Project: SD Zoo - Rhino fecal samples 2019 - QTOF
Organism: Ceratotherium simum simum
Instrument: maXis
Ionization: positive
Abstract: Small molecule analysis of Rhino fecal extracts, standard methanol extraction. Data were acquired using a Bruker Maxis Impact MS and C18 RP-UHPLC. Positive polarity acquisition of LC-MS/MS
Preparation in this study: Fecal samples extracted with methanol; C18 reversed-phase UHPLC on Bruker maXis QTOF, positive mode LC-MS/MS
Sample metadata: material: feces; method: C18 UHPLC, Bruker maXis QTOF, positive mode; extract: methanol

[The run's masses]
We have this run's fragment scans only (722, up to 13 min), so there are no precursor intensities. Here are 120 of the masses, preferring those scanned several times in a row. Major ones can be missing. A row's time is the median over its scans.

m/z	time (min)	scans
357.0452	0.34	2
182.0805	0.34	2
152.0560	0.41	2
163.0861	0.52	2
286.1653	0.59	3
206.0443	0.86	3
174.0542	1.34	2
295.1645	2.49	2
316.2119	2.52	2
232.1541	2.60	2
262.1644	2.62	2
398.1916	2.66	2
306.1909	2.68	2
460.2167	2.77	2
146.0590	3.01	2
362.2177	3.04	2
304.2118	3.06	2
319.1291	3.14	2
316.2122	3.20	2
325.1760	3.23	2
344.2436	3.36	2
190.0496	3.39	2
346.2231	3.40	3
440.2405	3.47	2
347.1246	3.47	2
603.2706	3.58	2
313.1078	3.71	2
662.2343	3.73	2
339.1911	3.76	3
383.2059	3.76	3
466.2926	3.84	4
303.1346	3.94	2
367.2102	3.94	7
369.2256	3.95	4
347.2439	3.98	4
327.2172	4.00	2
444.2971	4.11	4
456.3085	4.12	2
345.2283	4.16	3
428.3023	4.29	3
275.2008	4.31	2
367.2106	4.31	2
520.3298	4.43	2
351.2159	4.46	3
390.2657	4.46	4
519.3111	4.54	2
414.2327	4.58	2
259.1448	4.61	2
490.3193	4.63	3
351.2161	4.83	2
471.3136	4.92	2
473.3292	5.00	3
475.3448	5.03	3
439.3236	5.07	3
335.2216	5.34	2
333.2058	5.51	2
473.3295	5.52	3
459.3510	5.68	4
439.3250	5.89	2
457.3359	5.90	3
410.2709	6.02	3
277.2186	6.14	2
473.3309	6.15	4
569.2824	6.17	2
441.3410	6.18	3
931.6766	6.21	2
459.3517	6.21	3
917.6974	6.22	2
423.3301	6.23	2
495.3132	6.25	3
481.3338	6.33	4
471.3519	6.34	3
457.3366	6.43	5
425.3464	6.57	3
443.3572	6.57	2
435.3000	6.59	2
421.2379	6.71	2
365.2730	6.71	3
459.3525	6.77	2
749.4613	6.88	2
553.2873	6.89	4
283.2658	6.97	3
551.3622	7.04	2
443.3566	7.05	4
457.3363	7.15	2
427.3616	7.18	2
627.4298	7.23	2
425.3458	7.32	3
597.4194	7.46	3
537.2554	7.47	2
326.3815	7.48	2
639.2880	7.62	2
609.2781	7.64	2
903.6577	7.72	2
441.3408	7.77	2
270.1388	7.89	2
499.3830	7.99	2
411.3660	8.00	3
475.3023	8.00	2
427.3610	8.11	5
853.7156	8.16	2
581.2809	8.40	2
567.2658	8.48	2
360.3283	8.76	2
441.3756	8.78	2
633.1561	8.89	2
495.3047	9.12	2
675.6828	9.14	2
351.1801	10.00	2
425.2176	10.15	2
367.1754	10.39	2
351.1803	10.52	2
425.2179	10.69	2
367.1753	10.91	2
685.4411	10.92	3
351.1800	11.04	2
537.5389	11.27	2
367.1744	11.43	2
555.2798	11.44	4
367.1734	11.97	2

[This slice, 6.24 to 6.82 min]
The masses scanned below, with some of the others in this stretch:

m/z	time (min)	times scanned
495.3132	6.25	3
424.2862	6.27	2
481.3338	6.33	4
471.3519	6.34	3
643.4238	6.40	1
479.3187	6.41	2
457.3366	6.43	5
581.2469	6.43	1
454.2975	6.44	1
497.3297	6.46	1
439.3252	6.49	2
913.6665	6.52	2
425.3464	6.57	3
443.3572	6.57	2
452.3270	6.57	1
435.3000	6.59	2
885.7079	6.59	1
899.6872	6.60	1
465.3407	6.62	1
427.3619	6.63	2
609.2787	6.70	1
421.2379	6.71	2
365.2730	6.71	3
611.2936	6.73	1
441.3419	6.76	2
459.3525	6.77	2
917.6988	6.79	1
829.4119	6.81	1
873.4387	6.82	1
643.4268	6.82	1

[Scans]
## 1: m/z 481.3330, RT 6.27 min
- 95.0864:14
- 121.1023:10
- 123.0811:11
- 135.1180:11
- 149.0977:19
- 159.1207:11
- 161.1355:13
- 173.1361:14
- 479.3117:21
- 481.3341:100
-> Low-mass fragments fit 135.1180 C10H15+, 121.1023 C9H13+, 95.0864 C7H11+.

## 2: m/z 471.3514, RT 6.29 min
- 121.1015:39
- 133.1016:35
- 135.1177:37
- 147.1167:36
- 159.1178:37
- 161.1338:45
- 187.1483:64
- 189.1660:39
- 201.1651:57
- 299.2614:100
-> Ion formula probably C30H47O4+. A better scan would help confirm this. Confidence 0.76.
Fragment ions:
- 121.1015 = C9H13+
- 133.1016 = C10H13+
- 135.1177 = C10H15+
- 147.1167 = C11H15+
- 159.1178 = C12H15+
- 161.1338 = C12H17+
- 187.1483 = C14H19+
- 201.1651 = C15H21+

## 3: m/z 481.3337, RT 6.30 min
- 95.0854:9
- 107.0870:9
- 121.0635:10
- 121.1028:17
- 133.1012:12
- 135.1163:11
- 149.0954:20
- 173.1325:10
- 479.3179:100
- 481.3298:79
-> Low-mass fragments fit 107.0870 C8H11+.

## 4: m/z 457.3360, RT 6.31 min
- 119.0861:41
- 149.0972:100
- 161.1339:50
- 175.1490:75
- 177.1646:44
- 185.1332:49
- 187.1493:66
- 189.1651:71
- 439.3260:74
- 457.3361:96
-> Losses from the precursor: H2O to 439.3260. Tentative formulas, best first: C23H45N4O5+ 0.50; C28H45N2O3+ 0.13.

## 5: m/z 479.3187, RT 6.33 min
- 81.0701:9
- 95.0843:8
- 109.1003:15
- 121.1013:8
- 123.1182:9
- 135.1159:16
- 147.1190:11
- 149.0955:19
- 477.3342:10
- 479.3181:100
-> Low-mass fragments fit 123.1182 C9H15+, 121.1013 C9H13+, 81.0701 C6H9+. Tentative formulas, best first: C28H47O4S+ 0.15.

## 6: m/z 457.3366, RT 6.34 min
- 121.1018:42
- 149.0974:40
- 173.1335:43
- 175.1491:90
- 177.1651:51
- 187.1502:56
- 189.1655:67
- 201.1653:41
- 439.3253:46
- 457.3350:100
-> C29H45O4+; most likely C29H44O4 as [M+H]+. No structure assigned. Confidence 0.83.
Candidates for C29H44O4 [M+H]+, with the chance of each:
- 30-Norhederagenin, C=C1CCC2(C(=O)O)CCC3(C)C(=CCC4C5(C)CCC(O)C(C)(CO)C5CCC43C)C2C1 (0.11)
- CC(C)=CCCC1=C2C(CC3(C)C2CC(O)C2C4(C)CCC(O)C(C)C4CCC23C)OC1=O (0.04)
- other (0.85)
Fragment ions:
- 121.1018 = C9H13+
- 149.0974 = C10H13O+
- 173.1335 = C13H17+
- 175.1491 = C13H19+
- 177.1651 = C13H21+
- 201.1653 = C15H21+
- 457.3350 = C29H45O4+ precursor

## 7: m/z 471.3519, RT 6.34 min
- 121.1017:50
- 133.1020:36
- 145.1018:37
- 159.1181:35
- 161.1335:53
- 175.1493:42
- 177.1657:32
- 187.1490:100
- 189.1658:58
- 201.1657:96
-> Low-mass fragments fit 121.1017 C9H13+.

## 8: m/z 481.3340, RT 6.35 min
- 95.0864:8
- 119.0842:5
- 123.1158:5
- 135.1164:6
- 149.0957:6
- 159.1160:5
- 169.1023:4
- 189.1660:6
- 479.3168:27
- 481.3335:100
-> Low-mass fragments fit 95.0864 C7H11+. Tentative formulas, best first: C28H49O4S+ 0.32.

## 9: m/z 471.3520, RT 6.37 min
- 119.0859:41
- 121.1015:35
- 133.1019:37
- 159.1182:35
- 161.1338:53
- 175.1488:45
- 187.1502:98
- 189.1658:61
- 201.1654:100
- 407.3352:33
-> The ion is C30H47O4+. Confidence 1.00. Class: Prenol lipids.
Fragment ions:
- 119.0859 = C9H11+
- 121.1015 = C9H13+
- 133.1019 = C10H13+
- 161.1338 = C12H17+
- 175.1488 = C13H19+
- 201.1654 = C15H21+

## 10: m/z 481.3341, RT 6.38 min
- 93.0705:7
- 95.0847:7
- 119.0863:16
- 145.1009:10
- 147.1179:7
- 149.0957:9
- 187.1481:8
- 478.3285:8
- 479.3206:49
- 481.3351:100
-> Low-mass fragments fit 93.0705 C7H9+. Tentative formulas, best first: C28H49O4S+ 0.27.

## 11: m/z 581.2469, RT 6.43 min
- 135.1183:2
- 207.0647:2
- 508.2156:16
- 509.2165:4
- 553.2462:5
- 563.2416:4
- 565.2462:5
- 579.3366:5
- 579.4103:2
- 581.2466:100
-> Unknown.

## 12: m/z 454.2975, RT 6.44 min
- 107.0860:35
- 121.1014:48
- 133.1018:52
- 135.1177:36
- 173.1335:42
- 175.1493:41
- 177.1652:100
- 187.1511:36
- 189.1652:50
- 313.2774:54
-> A weak lead: LPE 16:0, C21H44NO7P, [M+H]+. A better scan would help confirm this. Confidence 0.70.
Fragment ions:
- 107.0860 = C8H11+
- 121.1014 = C9H13+
- 133.1018 = C10H13+
- 135.1177 = C10H15+
- 173.1335 = C13H17+
- 175.1493 = C13H19+
- 177.1652 = C13H21+
- 189.1652 = C14H21+

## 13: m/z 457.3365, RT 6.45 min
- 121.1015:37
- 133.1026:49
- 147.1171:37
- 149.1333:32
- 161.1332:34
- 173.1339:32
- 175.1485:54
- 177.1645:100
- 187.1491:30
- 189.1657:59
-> C29H45O4+; most likely C29H44O4 as [M+H]+. No structure assigned. Confidence 0.79.
Fragment ions:
- 121.1015 = C9H13+
- 133.1026 = C10H13+
- 147.1171 = C11H15+
- 149.1333 = C11H17+
- 161.1332 = C12H17+
- 173.1339 = C13H17+
- 175.1485 = C13H19+
- 177.1645 = C13H21+
- 187.1491 = C14H19+

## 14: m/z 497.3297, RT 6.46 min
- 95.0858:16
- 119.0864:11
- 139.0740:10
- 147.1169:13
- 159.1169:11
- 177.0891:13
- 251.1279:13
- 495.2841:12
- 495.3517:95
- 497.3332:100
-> Low-mass fragments fit 95.0858 C7H11+.

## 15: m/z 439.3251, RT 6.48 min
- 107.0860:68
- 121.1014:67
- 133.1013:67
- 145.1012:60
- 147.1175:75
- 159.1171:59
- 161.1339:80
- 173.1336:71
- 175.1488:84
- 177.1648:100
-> Elutes with scan 6, and the two masses fit one molecule, C29H44O4, as [M+H]+ there and [M+H-H2O]+ here. The ion is then C29H43O3+.
Fragment ions:
- 107.0860 = C8H11+
- 121.1014 = C9H13+
- 133.1013 = C10H13+
- 145.1012 = C11H13+
- 147.1175 = C11H15+
- 159.1171 = C12H15+
- 173.1336 = C13H17+
- 175.1488 = C13H19+
- 177.1648 = C13H21+

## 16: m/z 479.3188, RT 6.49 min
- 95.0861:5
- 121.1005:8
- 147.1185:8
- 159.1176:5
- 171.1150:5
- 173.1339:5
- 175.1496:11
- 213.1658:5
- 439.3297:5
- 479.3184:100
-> Elutes with scan 6, and together they fit one molecule, C29H44O4, as [M+H]+ there and [M+Na]+ here. Without that clue: Low-mass fragments fit 95.0861 C7H11+. Tentative formulas, best first: C28H47O4S+ 0.38.

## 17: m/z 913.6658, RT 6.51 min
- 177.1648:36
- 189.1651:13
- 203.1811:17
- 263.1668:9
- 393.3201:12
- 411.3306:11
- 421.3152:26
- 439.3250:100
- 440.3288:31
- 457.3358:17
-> No confident match or formula.

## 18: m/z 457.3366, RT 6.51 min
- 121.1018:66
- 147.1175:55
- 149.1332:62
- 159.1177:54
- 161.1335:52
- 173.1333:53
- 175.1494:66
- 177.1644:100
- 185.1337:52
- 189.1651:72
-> C29H45O4+; most likely C29H44O4 as [M+H]+. No structure assigned. Confidence 0.80.
Fragment ions:
- 121.1018 = C9H13+
- 147.1175 = C11H15+
- 149.1332 = C11H17+
- 159.1177 = C12H15+
- 161.1335 = C12H17+
- 173.1333 = C13H17+
- 175.1494 = C13H19+
- 177.1644 = C13H21+
- 185.1337 = C14H17+
- 189.1651 = C14H21+

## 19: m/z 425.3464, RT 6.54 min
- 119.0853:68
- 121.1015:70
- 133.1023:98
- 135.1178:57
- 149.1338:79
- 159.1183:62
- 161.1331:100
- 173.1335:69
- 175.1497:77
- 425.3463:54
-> Low-mass fragments fit 149.1338 C11H17+, 135.1178 C10H15+, 121.1015 C9H13+.

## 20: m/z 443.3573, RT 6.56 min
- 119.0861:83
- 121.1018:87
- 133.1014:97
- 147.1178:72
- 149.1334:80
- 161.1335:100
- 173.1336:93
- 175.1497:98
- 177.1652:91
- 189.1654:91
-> C29H47O3+; most likely C29H46O3 as [M+H]+. No structure assigned. Confidence 0.76. Class: Prenol lipids.
Fragment ions:
- 119.0861 = C9H11+
- 121.1018 = C9H13+
- 133.1014 = C10H13+
- 147.1178 = C11H15+
- 149.1334 = C11H17+
- 161.1335 = C12H17+
- 173.1336 = C13H17+
- 177.1652 = C13H21+

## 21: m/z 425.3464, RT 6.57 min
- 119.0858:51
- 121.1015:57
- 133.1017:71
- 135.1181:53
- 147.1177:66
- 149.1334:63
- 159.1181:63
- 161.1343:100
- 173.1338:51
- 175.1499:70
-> Elutes with scan 20, and together they fit one molecule, C29H46O3, as [M+H]+ there and [M+H-H2O]+ here. From this scan alone: Low-mass fragments fit 149.1334 C11H17+, 135.1181 C10H15+, 121.1015 C9H13+.

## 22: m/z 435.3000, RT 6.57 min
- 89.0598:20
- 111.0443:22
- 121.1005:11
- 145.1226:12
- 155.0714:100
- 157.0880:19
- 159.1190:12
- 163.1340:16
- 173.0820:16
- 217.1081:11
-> Low-mass fragments fit 89.0598 C4H9O2+. Often a marker: 89.0598 (polyethylene glycol unit); isomers are possible.

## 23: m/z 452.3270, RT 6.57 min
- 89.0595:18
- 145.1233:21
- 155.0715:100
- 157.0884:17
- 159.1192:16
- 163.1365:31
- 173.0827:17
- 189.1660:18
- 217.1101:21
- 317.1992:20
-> Low-mass fragments fit 89.0595 C4H9O2+. Often a marker: 89.0595 (polyethylene glycol unit); isomers are possible.

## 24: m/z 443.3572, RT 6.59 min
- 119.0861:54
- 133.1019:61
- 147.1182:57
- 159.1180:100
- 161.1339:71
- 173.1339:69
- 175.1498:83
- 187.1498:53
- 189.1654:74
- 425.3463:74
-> Losses from the precursor: H2O to 425.3463.

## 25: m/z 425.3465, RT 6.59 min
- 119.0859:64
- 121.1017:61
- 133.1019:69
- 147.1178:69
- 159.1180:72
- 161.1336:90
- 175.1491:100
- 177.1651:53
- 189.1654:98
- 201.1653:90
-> Appears at about the same time as scan 20, and together they fit one molecule, C29H46O3, as [M+H]+ there and [M+H-H2O]+ here. Going by this scan only: Low-mass fragments fit 121.1017 C9H13+.

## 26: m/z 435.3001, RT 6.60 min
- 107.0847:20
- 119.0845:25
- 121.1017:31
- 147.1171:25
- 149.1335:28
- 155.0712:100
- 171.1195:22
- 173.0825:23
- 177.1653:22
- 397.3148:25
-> Low-mass fragments fit 149.1335 C11H17+, 121.1017 C9H13+.

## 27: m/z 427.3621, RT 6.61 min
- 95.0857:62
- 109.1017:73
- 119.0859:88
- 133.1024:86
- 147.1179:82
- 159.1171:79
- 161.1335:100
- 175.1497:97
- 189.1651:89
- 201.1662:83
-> Low-mass fragments fit 109.1017 C8H13+, 95.0857 C7H11+.

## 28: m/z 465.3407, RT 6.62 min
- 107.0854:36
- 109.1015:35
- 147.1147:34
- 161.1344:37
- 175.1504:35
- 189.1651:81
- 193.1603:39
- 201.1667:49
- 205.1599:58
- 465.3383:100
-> Elutes with scan 20, and the two masses fit one molecule, C29H46O3, as [M+H]+ there and [M+Na]+ here. Going by this scan only: Tentatively CC(C)CCCC(C)C1CCC2C3CC=C4CC(OS(C)(=O)=O)CCC4(C)C3CCC12C (C28H48O3S, [M+H]+). Confidence 0.69.
Fragment ions:
- 107.0854 = C8H11+
- 109.1015 = C8H13+
- 147.1147 = C11H15+
- 161.1344 = C9H21S+
- 175.1504 = C10H23S+
- 193.1603 = C13H21O+
- 201.1667 = C12H25S+
- 465.3383 = C28H49O3S+ precursor

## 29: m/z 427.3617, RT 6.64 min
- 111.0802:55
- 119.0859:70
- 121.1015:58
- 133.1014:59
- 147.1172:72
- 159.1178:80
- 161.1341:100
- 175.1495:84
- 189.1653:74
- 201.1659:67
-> Low-mass fragments fit 121.1015 C9H13+.

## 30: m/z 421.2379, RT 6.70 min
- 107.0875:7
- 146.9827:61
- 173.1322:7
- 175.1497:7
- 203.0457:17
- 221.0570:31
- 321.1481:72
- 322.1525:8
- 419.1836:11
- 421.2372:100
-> Unassigned.

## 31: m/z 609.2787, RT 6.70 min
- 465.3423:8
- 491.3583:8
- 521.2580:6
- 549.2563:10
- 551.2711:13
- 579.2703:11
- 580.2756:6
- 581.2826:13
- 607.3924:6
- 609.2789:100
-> Losses from the precursor: CO to 581.2826, CH2O to 579.2703, C2H4O2 to 549.2563. Tentative formulas, best first: C26H51KO11P+ 0.19.

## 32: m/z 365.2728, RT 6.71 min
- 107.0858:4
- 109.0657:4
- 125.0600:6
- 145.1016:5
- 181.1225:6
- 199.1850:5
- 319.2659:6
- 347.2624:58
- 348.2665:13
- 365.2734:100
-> Losses from the precursor: H2O to 347.2624, CH2O2 to 319.2659. Low-mass fragments fit 107.0858 C8H11+.

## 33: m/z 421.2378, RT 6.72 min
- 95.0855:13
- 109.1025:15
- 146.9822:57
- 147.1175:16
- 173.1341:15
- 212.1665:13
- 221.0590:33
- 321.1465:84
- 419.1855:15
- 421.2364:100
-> Low-mass fragments fit 109.1025 C8H13+.

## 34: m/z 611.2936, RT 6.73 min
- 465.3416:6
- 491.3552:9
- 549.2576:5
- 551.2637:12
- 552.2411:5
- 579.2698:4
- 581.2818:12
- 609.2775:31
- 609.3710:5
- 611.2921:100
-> Losses from the precursor: CH2O to 581.2818, CH4O to 579.2698.

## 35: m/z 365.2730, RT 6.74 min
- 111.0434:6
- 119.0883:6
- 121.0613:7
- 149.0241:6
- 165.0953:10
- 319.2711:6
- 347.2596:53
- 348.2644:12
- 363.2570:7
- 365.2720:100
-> Losses from the precursor: H2O to 347.2596.

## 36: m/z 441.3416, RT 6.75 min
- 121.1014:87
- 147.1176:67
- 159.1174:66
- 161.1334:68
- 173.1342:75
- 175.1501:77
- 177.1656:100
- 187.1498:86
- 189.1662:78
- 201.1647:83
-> The ion is C29H45O3+. Confidence 1.00.
Fragment ions:
- 121.1014 = C9H13+
- 147.1176 = C11H15+
- 159.1174 = C12H15+
- 161.1334 = C12H17+
- 201.1647 = C15H21+

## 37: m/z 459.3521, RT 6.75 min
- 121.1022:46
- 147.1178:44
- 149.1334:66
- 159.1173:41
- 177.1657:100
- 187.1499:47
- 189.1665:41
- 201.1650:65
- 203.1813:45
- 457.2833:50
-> C29H47O4+; most likely C29H46O4 as [M+H]+. No structure assigned. Confidence 0.95. Class: Prenol lipids.
Fragment ions:
- 121.1022 = C9H13+
- 147.1178 = C11H15+
- 149.1334 = C11H17+
- 159.1173 = C12H15+
- 201.1650 = C15H21+

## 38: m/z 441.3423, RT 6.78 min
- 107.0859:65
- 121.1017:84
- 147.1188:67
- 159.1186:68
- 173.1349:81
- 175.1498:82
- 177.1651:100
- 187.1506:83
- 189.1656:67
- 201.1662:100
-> Elutes with scan 37, and the two masses fit one molecule, C29H46O4, as [M+H]+ there and [M+H-H2O]+ here. Without that clue: Low-mass fragments fit 121.1017 C9H13+, 107.0859 C8H11+.

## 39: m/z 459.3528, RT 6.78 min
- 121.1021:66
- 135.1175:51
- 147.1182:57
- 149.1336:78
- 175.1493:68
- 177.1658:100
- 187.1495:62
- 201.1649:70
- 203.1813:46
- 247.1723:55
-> Low-mass fragments fit 149.1336 C11H17+, 135.1175 C10H15+, 121.1021 C9H13+.

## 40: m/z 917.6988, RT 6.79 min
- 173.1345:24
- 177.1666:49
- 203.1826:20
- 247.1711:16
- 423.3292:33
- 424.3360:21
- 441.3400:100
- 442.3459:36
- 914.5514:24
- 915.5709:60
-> Appears at about the same time as scan 37, and the two masses fit one molecule, C29H46O4, as [M+H]+ there and [2M+H]+ here. Without that clue: Unassigned.

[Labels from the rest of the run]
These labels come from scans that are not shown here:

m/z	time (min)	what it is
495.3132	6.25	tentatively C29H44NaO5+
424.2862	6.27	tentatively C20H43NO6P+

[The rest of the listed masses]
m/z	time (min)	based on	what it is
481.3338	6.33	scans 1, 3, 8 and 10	not assigned
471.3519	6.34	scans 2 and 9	tentatively C30H47O4+
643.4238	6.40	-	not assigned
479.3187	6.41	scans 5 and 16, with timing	probably [M+Na]+ of the molecule that gives 457.3366 (C29H44O4)
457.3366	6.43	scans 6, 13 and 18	probably C29H44O4 [M+H]+
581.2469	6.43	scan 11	not assigned
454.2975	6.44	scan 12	tentatively LPE 16:0, C21H44NO7P [M+H]+
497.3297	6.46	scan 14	not assigned
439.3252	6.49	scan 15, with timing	probably [M+H-H2O]+ of the molecule that gives 457.3366 (C29H44O4)
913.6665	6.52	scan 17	not assigned
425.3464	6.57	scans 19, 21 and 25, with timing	probably [M+H-H2O]+ of the molecule that gives 443.3572 (C29H46O3)
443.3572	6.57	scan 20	probably C29H46O3 [M+H]+
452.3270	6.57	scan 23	not assigned
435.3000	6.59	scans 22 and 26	not assigned
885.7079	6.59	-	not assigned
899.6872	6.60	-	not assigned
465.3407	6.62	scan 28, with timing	tentatively CC(C)CCCC(C)C1CCC2C3CC=C4CC(OS(C)(=O)=O)CCC4(C)C3CCC12C, C28H48O3S [M+H]+, though it may just be [M+Na]+ of the molecule that gives 443.3572 (C29H46O3)
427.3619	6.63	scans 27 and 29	not assigned
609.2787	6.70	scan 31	not assigned
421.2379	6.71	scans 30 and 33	not assigned
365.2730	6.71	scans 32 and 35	not assigned
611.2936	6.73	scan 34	not assigned
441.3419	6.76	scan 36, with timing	probably [M+H-H2O]+ of the molecule that gives 459.3525 (C29H46O4)
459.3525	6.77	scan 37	probably C29H46O4 [M+H]+
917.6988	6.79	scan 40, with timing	probably [2M+H]+ of the molecule that gives 459.3525 (C29H46O4)
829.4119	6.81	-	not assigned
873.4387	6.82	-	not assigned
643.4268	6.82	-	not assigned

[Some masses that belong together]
- At 6.43 min, 3 masses probably come from one molecule, C29H44O4: 457.3366 [M+H]+, 479.3187 [M+Na]+ and 439.3252 [M+H-H2O]+.
- At 6.57 min, 2 masses probably come from one molecule, C29H46O3: 443.3572 [M+H]+ and 425.3464 [M+H-H2O]+.
- At 6.77 min, 3 masses probably come from one molecule, C29H46O4: 459.3525 [M+H]+, 441.3419 [M+H-H2O]+ and 917.6988 [2M+H]+.